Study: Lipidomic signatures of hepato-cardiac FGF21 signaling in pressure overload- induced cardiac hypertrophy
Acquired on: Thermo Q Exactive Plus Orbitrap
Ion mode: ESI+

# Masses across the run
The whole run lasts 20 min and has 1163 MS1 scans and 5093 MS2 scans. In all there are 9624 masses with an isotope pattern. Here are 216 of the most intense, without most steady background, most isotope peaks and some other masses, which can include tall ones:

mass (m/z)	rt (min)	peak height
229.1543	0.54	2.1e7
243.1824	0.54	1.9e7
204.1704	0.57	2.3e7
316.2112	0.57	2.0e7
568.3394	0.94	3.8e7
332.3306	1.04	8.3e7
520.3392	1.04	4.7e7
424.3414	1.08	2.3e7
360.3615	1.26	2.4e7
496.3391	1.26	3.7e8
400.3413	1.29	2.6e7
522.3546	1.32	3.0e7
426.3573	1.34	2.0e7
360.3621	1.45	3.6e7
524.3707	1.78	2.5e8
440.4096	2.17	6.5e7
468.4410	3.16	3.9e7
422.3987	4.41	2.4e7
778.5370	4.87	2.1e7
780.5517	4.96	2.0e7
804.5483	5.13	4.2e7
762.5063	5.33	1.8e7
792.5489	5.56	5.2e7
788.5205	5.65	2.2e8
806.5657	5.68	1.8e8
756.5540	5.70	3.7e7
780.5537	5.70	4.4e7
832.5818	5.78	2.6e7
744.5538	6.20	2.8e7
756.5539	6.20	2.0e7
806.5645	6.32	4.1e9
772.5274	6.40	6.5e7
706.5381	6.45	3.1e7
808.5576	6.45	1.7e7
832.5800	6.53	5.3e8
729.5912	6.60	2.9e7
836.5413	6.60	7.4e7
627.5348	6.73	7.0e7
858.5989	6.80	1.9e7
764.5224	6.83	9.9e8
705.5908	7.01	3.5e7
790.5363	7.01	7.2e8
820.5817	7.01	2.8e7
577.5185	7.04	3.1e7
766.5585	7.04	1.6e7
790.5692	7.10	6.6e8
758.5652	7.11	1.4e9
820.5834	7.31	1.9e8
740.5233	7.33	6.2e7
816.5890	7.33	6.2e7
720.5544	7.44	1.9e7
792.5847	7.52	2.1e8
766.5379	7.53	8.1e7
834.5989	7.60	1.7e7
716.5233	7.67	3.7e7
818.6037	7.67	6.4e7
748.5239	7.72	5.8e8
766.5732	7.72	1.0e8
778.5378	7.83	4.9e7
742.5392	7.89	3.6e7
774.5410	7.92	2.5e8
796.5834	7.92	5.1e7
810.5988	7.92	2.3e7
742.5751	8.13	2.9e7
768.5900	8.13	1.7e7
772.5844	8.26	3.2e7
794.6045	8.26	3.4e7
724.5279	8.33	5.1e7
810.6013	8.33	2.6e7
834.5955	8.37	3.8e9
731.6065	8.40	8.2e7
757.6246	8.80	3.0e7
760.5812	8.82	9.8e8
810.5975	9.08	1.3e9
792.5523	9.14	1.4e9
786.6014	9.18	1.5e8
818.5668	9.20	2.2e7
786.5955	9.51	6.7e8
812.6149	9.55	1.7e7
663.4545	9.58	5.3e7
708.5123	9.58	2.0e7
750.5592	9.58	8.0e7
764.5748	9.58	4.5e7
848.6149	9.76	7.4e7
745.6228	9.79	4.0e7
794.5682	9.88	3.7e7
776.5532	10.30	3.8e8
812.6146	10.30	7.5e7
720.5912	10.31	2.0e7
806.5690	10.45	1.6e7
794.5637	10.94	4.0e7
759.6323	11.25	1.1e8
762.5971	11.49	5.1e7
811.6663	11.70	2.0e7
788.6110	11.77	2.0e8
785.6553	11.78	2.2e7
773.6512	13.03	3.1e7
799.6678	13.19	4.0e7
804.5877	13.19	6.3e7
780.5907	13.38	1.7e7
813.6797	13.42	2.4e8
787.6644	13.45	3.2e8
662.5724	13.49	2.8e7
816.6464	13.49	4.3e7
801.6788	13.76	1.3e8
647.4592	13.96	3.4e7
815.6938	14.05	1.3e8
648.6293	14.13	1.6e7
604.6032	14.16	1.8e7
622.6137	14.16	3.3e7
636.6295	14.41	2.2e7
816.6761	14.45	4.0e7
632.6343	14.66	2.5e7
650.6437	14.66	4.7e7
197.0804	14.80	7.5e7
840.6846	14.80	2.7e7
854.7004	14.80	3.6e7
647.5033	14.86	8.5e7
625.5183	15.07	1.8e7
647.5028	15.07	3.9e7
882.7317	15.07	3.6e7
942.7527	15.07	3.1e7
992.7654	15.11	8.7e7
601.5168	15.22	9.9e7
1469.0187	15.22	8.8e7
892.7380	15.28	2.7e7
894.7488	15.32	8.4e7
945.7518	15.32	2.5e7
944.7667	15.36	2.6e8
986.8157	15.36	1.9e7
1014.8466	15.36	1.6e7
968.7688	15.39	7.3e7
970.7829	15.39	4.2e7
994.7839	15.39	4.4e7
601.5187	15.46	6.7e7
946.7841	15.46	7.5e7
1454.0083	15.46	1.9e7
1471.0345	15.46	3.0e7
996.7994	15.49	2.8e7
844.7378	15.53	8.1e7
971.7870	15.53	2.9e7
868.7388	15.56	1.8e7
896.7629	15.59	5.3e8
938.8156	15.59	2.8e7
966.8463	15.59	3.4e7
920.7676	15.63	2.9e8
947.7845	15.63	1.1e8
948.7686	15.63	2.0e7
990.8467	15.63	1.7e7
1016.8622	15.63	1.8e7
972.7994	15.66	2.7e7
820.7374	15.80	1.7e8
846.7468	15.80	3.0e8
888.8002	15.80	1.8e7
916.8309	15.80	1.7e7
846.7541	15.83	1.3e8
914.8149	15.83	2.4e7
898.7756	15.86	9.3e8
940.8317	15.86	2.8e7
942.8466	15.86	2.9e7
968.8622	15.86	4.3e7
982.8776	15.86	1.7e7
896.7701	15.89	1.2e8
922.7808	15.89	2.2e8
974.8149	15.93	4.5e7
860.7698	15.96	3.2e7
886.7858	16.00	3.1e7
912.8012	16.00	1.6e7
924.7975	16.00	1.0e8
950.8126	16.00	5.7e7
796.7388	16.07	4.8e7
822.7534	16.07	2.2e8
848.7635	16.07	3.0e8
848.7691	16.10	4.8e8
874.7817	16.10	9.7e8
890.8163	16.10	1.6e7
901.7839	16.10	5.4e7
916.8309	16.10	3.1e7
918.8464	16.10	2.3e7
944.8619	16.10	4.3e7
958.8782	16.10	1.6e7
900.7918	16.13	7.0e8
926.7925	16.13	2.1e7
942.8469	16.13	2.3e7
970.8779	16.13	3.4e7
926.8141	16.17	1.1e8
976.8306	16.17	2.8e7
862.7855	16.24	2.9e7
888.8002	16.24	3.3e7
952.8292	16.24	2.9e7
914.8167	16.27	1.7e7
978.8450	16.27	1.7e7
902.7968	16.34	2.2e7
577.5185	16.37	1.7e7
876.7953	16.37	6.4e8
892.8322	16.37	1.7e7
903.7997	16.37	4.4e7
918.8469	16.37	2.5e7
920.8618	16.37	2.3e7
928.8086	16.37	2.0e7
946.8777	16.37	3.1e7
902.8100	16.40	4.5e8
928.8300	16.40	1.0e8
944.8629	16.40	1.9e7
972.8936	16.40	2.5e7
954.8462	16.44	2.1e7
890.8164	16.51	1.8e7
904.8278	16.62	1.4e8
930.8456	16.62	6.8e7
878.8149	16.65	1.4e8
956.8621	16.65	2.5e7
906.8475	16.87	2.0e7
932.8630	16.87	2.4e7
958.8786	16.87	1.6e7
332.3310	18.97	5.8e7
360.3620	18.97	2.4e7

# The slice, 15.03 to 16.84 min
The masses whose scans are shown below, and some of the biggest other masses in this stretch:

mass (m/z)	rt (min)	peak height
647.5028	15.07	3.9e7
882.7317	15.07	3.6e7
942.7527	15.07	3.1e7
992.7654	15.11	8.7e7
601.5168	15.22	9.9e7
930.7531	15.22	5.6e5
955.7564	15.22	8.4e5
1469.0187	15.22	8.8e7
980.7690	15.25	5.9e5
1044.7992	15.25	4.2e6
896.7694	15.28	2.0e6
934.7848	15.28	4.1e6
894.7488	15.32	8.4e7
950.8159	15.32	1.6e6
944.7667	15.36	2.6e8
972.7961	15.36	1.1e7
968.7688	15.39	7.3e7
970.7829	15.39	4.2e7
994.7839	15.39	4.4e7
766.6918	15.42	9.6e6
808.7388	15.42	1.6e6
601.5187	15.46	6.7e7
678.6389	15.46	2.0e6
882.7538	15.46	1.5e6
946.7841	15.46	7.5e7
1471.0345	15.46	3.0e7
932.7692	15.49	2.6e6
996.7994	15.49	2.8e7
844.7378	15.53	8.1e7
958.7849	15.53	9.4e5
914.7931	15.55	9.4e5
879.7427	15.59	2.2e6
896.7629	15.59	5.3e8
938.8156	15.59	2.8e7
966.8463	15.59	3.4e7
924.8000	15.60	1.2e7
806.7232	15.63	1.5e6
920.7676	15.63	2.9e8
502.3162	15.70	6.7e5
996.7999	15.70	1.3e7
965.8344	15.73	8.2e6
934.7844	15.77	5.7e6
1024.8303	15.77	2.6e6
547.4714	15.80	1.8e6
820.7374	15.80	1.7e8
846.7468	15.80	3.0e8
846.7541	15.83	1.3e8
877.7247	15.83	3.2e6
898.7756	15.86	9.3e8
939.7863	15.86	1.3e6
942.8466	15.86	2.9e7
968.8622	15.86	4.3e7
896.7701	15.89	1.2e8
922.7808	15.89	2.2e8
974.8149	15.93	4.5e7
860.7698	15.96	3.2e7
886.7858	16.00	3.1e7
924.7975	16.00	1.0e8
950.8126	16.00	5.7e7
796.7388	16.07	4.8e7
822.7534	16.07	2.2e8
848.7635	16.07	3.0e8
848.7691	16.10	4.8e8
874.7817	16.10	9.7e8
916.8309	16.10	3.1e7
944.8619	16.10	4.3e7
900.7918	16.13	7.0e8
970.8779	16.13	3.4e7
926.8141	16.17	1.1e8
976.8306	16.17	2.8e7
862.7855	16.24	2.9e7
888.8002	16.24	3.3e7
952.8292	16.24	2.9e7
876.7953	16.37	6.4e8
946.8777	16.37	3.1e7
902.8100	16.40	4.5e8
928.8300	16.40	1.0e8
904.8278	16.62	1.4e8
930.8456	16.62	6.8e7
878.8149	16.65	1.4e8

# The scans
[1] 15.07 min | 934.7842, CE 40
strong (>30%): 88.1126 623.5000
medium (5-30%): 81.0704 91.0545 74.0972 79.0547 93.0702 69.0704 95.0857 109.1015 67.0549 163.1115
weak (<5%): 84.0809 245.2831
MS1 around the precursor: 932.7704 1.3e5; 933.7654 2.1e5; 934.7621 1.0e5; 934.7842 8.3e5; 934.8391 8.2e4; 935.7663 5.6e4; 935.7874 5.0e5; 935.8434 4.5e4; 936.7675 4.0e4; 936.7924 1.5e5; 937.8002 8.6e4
Composition C60H104NO6+; not identified further. Likely class: Glycerolipids.
Annotated peaks:
163.1115 C11H15O+
109.1015 C8H13+
95.0857 C7H11+
93.0702 C7H9+
91.0545 C7H7+
81.0704 C6H9+
79.0547 C6H7+
69.0704 C5H9+
67.0549 C5H7+

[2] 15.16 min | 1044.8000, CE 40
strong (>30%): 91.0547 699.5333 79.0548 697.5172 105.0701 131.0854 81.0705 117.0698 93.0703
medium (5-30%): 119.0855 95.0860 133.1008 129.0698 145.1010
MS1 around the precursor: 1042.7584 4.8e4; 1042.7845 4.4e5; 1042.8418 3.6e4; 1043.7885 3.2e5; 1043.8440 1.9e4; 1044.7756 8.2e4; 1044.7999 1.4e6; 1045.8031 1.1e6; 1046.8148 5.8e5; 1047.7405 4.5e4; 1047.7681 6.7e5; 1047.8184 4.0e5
Level 4: C69H106NO6+.
Annotated peaks:
699.5333 C47H71O4+
697.5172 C47H69O4+
145.1010 C11H13+
133.1008 C10H13+
131.0854 C10H11+
129.0698 C10H9+
119.0855 C9H11+
117.0698 C9H9+
105.0701 C8H9+
95.0860 C7H11+
93.0703 C7H9+
91.0547 C7H7+
81.0705 C6H9+
79.0548 C6H7+

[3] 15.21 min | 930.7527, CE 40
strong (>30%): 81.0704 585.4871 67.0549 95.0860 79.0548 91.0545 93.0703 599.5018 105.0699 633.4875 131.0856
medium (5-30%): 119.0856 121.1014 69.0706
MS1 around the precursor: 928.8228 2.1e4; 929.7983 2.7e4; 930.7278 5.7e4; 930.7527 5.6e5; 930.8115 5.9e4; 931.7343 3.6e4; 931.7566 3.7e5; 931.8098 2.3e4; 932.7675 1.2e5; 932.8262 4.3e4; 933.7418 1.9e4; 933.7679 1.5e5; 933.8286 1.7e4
Composition C60H100NO6+; not identified further.
Annotated peaks:
633.4875 C42H65O4+
585.4871 C38H65O4+
131.0856 C10H11+
121.1014 C9H13+
119.0856 C9H11+
105.0699 C8H9+
95.0860 C7H11+
93.0703 C7H9+
91.0545 C7H7+
81.0704 C6H9+
79.0548 C6H7+
69.0706 C5H9+
67.0549 C5H7+

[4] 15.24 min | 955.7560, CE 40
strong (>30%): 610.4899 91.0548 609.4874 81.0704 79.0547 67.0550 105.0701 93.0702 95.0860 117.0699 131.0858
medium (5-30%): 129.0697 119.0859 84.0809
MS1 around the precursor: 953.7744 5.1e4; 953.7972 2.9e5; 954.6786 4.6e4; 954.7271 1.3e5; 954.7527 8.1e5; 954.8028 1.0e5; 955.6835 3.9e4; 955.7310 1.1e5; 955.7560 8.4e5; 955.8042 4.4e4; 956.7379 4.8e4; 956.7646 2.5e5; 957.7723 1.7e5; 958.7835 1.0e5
Composition C62H100NO6+; not identified further. What was isolated is the M+1 isotope of that ion.

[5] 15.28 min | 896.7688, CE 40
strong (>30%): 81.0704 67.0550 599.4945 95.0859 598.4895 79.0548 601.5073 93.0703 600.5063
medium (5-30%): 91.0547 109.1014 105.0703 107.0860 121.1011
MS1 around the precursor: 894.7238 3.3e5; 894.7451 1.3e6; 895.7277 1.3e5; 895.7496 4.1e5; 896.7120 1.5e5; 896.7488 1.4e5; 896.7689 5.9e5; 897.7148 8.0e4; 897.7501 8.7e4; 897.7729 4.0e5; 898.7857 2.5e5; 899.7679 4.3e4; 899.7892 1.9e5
Composition C57H102NO6+; not identified further.
Annotated peaks:
601.5073 C38H67NO4+•
599.4945 C38H65NO4+•
121.1011 C9H13+
109.1014 C8H13+
107.0860 C8H11+
105.0703 C8H9+
95.0859 C7H11+
93.0703 C7H9+
91.0547 C7H7+
81.0704 C6H9+
79.0548 C6H7+
67.0550 C5H7+

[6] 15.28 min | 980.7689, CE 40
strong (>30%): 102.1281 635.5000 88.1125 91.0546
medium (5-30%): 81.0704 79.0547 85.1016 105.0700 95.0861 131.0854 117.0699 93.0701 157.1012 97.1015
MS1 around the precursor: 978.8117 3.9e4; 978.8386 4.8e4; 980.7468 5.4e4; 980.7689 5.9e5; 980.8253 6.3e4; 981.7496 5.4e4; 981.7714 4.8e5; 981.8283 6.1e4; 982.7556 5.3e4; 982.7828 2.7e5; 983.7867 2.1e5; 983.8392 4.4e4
Composition C64H102NO6+; not identified further. Likely class: Glycerolipids.
Annotated peaks:
157.1012 C12H13+
131.0854 C10H11+
117.0699 C9H9+
105.0700 C8H9+
97.1015 C7H13+
95.0861 C7H11+
93.0701 C7H9+
91.0546 C7H7+
85.1016 C6H13+
81.0704 C6H9+
79.0547 C6H7+

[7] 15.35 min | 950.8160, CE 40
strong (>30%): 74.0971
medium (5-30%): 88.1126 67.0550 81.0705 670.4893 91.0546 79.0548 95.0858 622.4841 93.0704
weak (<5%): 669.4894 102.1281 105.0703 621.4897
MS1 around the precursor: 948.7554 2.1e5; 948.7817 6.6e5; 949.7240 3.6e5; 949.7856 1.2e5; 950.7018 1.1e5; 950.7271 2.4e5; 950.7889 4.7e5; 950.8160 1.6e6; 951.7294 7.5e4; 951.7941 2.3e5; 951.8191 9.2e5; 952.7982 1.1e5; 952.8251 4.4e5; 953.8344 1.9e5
Composition C61H108NO6+; not identified further. Likely class: Glycerolipids.
Annotated peaks:
622.4841 C40H64NO4+
95.0858 C7H11+
93.0704 C7H9+
91.0546 C7H7+
81.0705 C6H9+
79.0548 C6H7+
67.0550 C5H7+

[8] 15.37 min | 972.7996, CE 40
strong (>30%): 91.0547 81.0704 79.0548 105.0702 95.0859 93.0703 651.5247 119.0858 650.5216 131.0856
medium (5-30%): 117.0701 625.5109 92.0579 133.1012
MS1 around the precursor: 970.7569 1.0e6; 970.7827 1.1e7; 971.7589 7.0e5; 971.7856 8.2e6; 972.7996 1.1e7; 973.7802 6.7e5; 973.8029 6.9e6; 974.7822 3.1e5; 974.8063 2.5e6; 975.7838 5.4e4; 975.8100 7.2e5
Composition C61H107NNaO6+; not identified further. This ion alone may not settle the call.
Annotated peaks:
625.5109 C40H67NO4+•
133.1012 C10H13+
131.0856 C10H11+
119.0858 C9H11+
117.0701 C9H9+
105.0702 C8H9+
95.0859 C7H11+
93.0703 C7H9+
91.0547 C7H7+
81.0704 C6H9+
79.0548 C6H7+

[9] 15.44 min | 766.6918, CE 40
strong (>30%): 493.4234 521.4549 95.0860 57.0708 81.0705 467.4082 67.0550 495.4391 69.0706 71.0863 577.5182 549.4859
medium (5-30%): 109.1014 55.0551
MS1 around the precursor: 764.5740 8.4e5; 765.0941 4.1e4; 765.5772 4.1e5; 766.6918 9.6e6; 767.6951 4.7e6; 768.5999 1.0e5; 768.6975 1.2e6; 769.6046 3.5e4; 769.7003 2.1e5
triacylglycerol; TG 44:1; C47H88O6; [M+NH4]+.
Annotated peaks:
577.5182 C37H69O4+
109.1014 C8H13+
95.0860 C7H11+
81.0705 C6H9+
71.0863 C5H11+
69.0706 C5H9+
67.0550 C5H7+
57.0708 C4H9+
55.0551 C4H7+

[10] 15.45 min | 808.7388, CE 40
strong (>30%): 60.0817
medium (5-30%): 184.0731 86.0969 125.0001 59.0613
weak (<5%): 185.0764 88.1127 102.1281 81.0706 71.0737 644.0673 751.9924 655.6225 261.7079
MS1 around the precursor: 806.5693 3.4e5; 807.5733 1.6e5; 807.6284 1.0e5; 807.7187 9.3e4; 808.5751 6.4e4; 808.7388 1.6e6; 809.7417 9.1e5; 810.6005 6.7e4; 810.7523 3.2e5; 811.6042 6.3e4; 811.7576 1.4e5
Small ions: 86.0969 C5H12N+, 60.0817 C3H10N+, 59.0613 C2H7N2+. Formula: undetermined. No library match.

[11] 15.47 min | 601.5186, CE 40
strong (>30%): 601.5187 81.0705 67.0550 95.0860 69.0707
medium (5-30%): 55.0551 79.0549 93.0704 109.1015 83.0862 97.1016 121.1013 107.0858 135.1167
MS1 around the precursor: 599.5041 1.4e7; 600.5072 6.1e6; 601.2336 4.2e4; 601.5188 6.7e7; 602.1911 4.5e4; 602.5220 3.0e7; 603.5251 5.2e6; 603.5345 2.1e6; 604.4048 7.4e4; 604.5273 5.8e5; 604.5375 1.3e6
Composition C39H69O4+; not identified further.
Annotated peaks:
601.5187 C39H69O4+ (precursor)
135.1167 C10H15+
121.1013 C9H13+
109.1015 C8H13+
107.0858 C8H11+
97.1016 C7H13+
95.0860 C7H11+
93.0704 C7H9+
83.0862 C6H11+
81.0705 C6H9+
79.0549 C6H7+
69.0707 C5H9+
67.0550 C5H7+
55.0551 C4H7+

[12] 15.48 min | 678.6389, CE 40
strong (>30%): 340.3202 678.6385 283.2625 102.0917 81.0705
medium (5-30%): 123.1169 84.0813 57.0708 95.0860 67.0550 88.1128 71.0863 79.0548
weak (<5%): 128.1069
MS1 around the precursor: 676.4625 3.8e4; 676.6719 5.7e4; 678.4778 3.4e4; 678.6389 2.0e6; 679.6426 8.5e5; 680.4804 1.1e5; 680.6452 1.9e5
Formula only (level 4): ion C43H84NO4+; adduct uncertain.
Annotated peaks:
678.6385 C43H84NO4+ (precursor)
340.3202 C21H42NO2+
283.2625 C18H35O2+
123.1169 C9H15+
95.0860 C7H11+
81.0705 C6H9+
79.0548 C6H7+
71.0863 C5H11+
67.0550 C5H7+
57.0708 C4H9+

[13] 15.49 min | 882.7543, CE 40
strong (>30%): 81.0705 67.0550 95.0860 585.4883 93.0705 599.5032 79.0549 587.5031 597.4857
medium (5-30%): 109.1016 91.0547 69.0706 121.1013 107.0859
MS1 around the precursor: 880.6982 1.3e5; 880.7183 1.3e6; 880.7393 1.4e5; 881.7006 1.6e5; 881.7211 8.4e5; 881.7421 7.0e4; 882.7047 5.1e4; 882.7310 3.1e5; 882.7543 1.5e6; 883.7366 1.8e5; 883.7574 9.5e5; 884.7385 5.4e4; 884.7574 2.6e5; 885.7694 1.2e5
Best ion formula, uncertain: C56H100NO6+.
Annotated peaks:
599.5032 C39H67O4+
587.5031 C38H67O4+
585.4883 C38H65O4+
121.1013 C9H13+
109.1016 C8H13+
107.0859 C8H11+
95.0860 C7H11+
93.0705 C7H9+
91.0547 C7H7+
81.0705 C6H9+
79.0549 C6H7+
69.0706 C5H9+
67.0550 C5H7+

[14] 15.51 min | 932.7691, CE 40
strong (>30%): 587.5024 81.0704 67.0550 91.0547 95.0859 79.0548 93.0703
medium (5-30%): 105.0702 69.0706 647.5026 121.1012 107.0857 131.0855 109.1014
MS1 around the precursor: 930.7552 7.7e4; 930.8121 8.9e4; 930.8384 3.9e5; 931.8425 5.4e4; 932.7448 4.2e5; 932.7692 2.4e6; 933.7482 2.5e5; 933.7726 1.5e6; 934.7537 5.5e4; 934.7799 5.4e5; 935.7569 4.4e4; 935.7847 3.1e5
Composition C60H102NO6+; not identified further. Likely class: Glycerolipids.
Annotated peaks:
647.5026 C43H67O4+
587.5024 C38H67O4+
131.0855 C10H11+
121.1012 C9H13+
109.1014 C8H13+
107.0857 C8H11+
105.0702 C8H9+
95.0859 C7H11+
93.0703 C7H9+
91.0547 C7H7+
81.0704 C6H9+
79.0548 C6H7+
69.0706 C5H9+
67.0550 C5H7+

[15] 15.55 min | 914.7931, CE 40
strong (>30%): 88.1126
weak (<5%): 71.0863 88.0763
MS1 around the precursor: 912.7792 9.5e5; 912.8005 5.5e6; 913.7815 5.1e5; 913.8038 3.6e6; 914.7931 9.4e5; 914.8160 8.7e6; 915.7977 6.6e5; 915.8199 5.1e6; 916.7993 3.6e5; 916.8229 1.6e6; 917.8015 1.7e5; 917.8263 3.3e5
Best ion formula, uncertain: C58H106NO6+. What was isolated is the M+2 isotope of that ion. The spectrum may be mixed.

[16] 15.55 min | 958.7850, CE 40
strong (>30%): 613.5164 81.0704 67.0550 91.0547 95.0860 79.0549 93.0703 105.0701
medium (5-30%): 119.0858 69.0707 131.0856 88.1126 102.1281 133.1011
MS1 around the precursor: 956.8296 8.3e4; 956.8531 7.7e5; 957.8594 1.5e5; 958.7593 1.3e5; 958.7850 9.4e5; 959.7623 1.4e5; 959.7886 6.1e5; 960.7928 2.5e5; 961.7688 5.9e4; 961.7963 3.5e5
Composition C60H105NNaO6+; not identified further. This ion alone may not settle the call.
Annotated peaks:
613.5164 C38H70NaO4+
133.1011 C10H13+
131.0856 C10H11+
119.0858 C9H11+
105.0701 C8H9+
102.1281 C6H16N+
95.0860 C7H11+
93.0703 C7H9+
91.0547 C7H7+
88.1126 C5H14N+
81.0704 C6H9+
79.0549 C6H7+
69.0707 C5H9+
67.0550 C5H7+

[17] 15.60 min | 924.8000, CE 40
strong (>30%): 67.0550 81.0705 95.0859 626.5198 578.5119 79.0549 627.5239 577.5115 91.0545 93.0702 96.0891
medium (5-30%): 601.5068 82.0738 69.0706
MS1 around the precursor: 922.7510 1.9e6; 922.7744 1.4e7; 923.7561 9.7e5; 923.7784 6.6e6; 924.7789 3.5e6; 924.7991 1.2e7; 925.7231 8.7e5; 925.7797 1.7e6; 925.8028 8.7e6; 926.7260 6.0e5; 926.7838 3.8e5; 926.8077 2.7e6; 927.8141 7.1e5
Composition C59H106NO6+; not identified further.
Annotated peaks:
627.5239 C40H69NO4+•
626.5198 C40H68NO4+
601.5068 C38H67NO4+•
577.5115 C36H67NO4+•
95.0859 C7H11+
93.0702 C7H9+
91.0545 C7H7+
81.0705 C6H9+
79.0549 C6H7+
69.0706 C5H9+
67.0550 C5H7+

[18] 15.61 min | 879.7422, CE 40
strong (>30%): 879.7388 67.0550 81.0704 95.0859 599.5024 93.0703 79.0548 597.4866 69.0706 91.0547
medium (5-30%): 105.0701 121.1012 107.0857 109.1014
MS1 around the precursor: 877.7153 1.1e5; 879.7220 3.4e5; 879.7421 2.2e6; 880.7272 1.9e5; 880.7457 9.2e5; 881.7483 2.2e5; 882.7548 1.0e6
Small ions: 121.1012 C9H13+, 109.1014 C8H13+, 107.0857 C8H11+, 105.0701 C8H9+, 95.0859 C7H11+, 93.0703 C7H9+, 91.0547 C7H7+, 81.0704 C6H9+, 79.0548 C6H7+, 69.0706 C5H9+, 67.0550 C5H7+. Possible markers: 91.0547 (benzyl or tropylium). Formula: undetermined. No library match.

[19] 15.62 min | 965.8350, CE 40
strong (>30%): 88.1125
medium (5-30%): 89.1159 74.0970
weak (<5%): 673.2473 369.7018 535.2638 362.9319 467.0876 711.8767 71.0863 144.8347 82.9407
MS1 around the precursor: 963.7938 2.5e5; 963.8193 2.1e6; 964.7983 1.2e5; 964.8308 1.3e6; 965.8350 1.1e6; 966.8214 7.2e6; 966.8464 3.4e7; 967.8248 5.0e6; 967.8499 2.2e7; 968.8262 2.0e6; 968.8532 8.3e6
Small ions: 88.1125 C5H14N+, 74.0970 C4H12N+. Formula: undetermined. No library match.

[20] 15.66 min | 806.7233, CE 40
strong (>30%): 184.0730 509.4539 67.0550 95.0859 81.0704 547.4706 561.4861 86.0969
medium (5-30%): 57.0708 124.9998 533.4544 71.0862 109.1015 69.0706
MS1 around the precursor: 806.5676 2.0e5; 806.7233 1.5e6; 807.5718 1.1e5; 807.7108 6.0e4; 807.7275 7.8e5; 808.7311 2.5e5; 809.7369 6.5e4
Precursor ion composition C50H96NO6+; no structure assigned.
Annotated peaks:
547.4706 C35H63O4+
109.1015 C8H13+
95.0859 C7H11+
86.0969 C5H12N+
81.0704 C6H9+
71.0862 C5H11+
69.0706 C5H9+
67.0550 C5H7+
57.0708 C4H9+

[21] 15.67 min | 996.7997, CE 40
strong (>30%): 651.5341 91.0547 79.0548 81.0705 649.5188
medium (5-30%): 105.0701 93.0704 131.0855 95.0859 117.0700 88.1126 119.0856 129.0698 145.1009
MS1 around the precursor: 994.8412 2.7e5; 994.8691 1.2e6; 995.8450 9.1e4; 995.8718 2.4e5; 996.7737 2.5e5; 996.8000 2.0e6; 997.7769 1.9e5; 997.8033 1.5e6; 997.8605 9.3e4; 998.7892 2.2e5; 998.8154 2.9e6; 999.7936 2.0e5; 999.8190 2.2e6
Composition C65H106NO6+; not identified further. Likely class: Glycerolipids.
Annotated peaks:
651.5341 C43H71O4+
649.5188 C43H69O4+
145.1009 C11H13+
131.0855 C10H11+
129.0698 C10H9+
119.0856 C9H11+
117.0700 C9H9+
105.0701 C8H9+
95.0859 C7H11+
93.0704 C7H9+
91.0547 C7H7+
81.0705 C6H9+
79.0548 C6H7+

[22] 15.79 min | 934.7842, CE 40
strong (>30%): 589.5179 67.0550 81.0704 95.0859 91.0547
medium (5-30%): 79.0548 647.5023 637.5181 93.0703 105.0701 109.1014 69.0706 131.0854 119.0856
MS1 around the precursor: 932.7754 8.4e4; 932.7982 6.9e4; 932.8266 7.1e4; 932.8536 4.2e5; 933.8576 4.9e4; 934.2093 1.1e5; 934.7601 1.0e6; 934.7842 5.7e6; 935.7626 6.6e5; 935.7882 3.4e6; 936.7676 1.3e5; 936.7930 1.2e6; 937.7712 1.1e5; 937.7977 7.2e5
[M+NH4]+ of TG 57:8, C60H100O6 (rule-based lipid annotation).
Annotated peaks:
647.5023 C43H67O4+
637.5181 C42H69O4+
589.5179 C38H69O4+
131.0854 C10H11+
119.0856 C9H11+
109.1014 C8H13+
105.0701 C8H9+
95.0859 C7H11+
93.0703 C7H9+
91.0547 C7H7+
81.0704 C6H9+
79.0548 C6H7+
69.0706 C5H9+
67.0550 C5H7+

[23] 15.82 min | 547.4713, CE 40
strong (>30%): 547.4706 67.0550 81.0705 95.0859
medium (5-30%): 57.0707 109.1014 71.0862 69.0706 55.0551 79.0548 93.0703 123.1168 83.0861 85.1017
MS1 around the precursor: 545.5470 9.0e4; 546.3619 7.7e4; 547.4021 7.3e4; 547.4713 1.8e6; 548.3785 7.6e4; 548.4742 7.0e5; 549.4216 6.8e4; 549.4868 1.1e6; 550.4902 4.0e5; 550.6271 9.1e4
Composition C35H63O4+; not identified further. Likely class: Glycerolipids.
Annotated peaks:
547.4706 C35H63O4+ (precursor)
123.1168 C9H15+
109.1014 C8H13+
95.0859 C7H11+
93.0703 C7H9+
85.1017 C6H13+
83.0861 C6H11+
81.0705 C6H9+
79.0548 C6H7+
71.0862 C5H11+
69.0706 C5H9+
67.0550 C5H7+
57.0707 C4H9+
55.0551 C4H7+

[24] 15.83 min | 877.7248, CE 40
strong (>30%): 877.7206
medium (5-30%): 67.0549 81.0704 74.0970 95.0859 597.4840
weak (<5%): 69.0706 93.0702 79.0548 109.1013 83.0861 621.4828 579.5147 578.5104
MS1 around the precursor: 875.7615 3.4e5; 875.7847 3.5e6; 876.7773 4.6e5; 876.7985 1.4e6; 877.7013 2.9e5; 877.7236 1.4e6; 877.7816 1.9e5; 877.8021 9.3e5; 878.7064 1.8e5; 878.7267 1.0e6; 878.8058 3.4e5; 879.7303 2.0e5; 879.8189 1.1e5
Small ions: 109.1013 C8H13+, 95.0859 C7H11+, 93.0702 C7H9+, 83.0861 C6H11+, 81.0704 C6H9+, 79.0548 C6H7+, 74.0970 C4H12N+, 69.0706 C5H9+, 67.0549 C5H7+. Formula: undetermined. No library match. The spectrum may be mixed.

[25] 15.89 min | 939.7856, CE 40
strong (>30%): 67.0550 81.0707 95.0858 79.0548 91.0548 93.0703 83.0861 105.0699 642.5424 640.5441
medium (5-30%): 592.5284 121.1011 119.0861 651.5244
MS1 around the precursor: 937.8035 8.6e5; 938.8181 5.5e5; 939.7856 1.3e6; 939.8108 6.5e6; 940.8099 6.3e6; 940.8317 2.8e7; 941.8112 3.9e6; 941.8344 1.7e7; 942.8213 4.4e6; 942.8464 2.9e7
Small ions: 121.1011 C9H13+, 119.0861 C9H11+, 105.0699 C8H9+, 95.0858 C7H11+, 93.0703 C7H9+, 91.0548 C7H7+, 83.0861 C6H11+, 81.0707 C6H9+, 79.0548 C6H7+, 67.0550 C5H7+. Possible markers: 91.0548 (benzyl or tropylium). Formula: undetermined. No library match. The spectrum may be mixed.

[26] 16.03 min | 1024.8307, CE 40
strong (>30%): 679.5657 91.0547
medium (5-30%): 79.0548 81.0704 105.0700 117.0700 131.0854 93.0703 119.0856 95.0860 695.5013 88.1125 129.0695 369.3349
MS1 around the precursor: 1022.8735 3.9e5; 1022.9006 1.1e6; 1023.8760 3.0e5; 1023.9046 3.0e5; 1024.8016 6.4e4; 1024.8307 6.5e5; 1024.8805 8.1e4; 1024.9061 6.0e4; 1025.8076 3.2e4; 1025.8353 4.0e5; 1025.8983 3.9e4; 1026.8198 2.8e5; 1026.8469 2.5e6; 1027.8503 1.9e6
Ion C67H110NO6+, likely [M+NH4]+ of C67H106O6; structure open. Likely class: Glycerolipids.
Annotated peaks:
679.5657 C45H75O4+
131.0854 C10H11+
129.0695 C10H9+
119.0856 C9H11+
117.0700 C9H9+
105.0700 C8H9+
95.0860 C7H11+
93.0703 C7H9+
91.0547 C7H7+
81.0704 C6H9+
79.0548 C6H7+

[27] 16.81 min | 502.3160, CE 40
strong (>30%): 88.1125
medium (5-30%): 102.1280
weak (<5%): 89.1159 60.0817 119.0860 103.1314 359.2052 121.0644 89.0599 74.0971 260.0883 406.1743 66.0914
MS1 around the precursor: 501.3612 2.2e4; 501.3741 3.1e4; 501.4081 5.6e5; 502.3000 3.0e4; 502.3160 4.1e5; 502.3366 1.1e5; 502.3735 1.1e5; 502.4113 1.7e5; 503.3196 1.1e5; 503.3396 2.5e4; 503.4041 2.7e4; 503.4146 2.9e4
Best ion formula, uncertain: C29H44NO6+. This spectrum alone may not be enough to confirm it. The spectrum may be mixed.

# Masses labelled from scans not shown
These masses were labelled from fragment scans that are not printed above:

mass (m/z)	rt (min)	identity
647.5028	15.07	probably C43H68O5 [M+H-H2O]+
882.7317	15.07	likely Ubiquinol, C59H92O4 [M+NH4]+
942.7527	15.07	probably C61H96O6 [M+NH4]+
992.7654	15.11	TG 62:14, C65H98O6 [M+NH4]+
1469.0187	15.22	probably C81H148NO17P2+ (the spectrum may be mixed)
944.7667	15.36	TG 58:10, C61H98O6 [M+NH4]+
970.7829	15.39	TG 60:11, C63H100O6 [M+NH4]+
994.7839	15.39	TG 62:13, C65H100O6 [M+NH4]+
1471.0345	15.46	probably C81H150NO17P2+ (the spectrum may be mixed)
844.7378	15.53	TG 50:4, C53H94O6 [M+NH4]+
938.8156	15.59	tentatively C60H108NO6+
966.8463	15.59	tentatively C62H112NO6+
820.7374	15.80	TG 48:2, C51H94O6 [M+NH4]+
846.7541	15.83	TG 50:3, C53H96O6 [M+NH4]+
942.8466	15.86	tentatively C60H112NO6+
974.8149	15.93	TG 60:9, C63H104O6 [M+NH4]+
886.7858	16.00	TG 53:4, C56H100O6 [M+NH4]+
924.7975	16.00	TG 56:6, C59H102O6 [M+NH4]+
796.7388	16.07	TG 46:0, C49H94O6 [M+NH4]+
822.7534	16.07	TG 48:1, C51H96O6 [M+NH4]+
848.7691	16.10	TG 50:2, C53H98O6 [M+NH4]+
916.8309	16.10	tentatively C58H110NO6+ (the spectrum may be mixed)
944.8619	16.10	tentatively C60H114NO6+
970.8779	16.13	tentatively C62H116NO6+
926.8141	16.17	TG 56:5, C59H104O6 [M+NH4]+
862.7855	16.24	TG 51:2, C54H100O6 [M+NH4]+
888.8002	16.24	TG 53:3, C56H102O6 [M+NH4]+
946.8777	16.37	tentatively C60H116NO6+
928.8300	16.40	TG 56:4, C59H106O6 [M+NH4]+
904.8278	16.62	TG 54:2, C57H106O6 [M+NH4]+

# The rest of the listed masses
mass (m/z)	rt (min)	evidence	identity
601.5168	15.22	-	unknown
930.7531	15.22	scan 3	C60H100NO6+
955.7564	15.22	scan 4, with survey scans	probably an isotope peak of 954.7529
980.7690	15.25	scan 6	C64H102NO6+
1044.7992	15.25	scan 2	C69H106NO6+
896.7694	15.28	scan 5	C57H102NO6+
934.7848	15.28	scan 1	C60H104NO6+
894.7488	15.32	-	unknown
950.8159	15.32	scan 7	C61H108NO6+
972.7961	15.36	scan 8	probably C61H107NNaO6+
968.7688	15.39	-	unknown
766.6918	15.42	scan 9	TG 44:1, C47H88O6 [M+NH4]+
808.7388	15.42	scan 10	unknown
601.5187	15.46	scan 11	C39H69O4+
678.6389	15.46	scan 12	C43H84NO4+
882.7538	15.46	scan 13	tentatively C56H100NO6+
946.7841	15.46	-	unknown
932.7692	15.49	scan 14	C60H102NO6+
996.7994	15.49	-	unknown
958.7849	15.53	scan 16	probably C60H105NNaO6+
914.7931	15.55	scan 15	perhaps an isotope peak of C58H106NO6+
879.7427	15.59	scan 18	unknown
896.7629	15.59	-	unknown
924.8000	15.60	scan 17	C59H106NO6+
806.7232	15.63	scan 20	C50H96NO6+
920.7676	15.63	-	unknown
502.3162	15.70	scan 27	tentatively C29H44NO6+ (the spectrum may be mixed)
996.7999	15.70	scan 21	C65H106NO6+
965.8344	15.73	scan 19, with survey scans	probably an isotope peak of 964.8306
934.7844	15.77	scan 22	TG 57:8, C60H100O6 [M+NH4]+
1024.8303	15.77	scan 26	probably C67H106O6 [M+NH4]+
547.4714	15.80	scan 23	C35H63O4+
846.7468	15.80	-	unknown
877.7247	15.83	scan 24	unknown
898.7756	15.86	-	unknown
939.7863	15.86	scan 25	unknown
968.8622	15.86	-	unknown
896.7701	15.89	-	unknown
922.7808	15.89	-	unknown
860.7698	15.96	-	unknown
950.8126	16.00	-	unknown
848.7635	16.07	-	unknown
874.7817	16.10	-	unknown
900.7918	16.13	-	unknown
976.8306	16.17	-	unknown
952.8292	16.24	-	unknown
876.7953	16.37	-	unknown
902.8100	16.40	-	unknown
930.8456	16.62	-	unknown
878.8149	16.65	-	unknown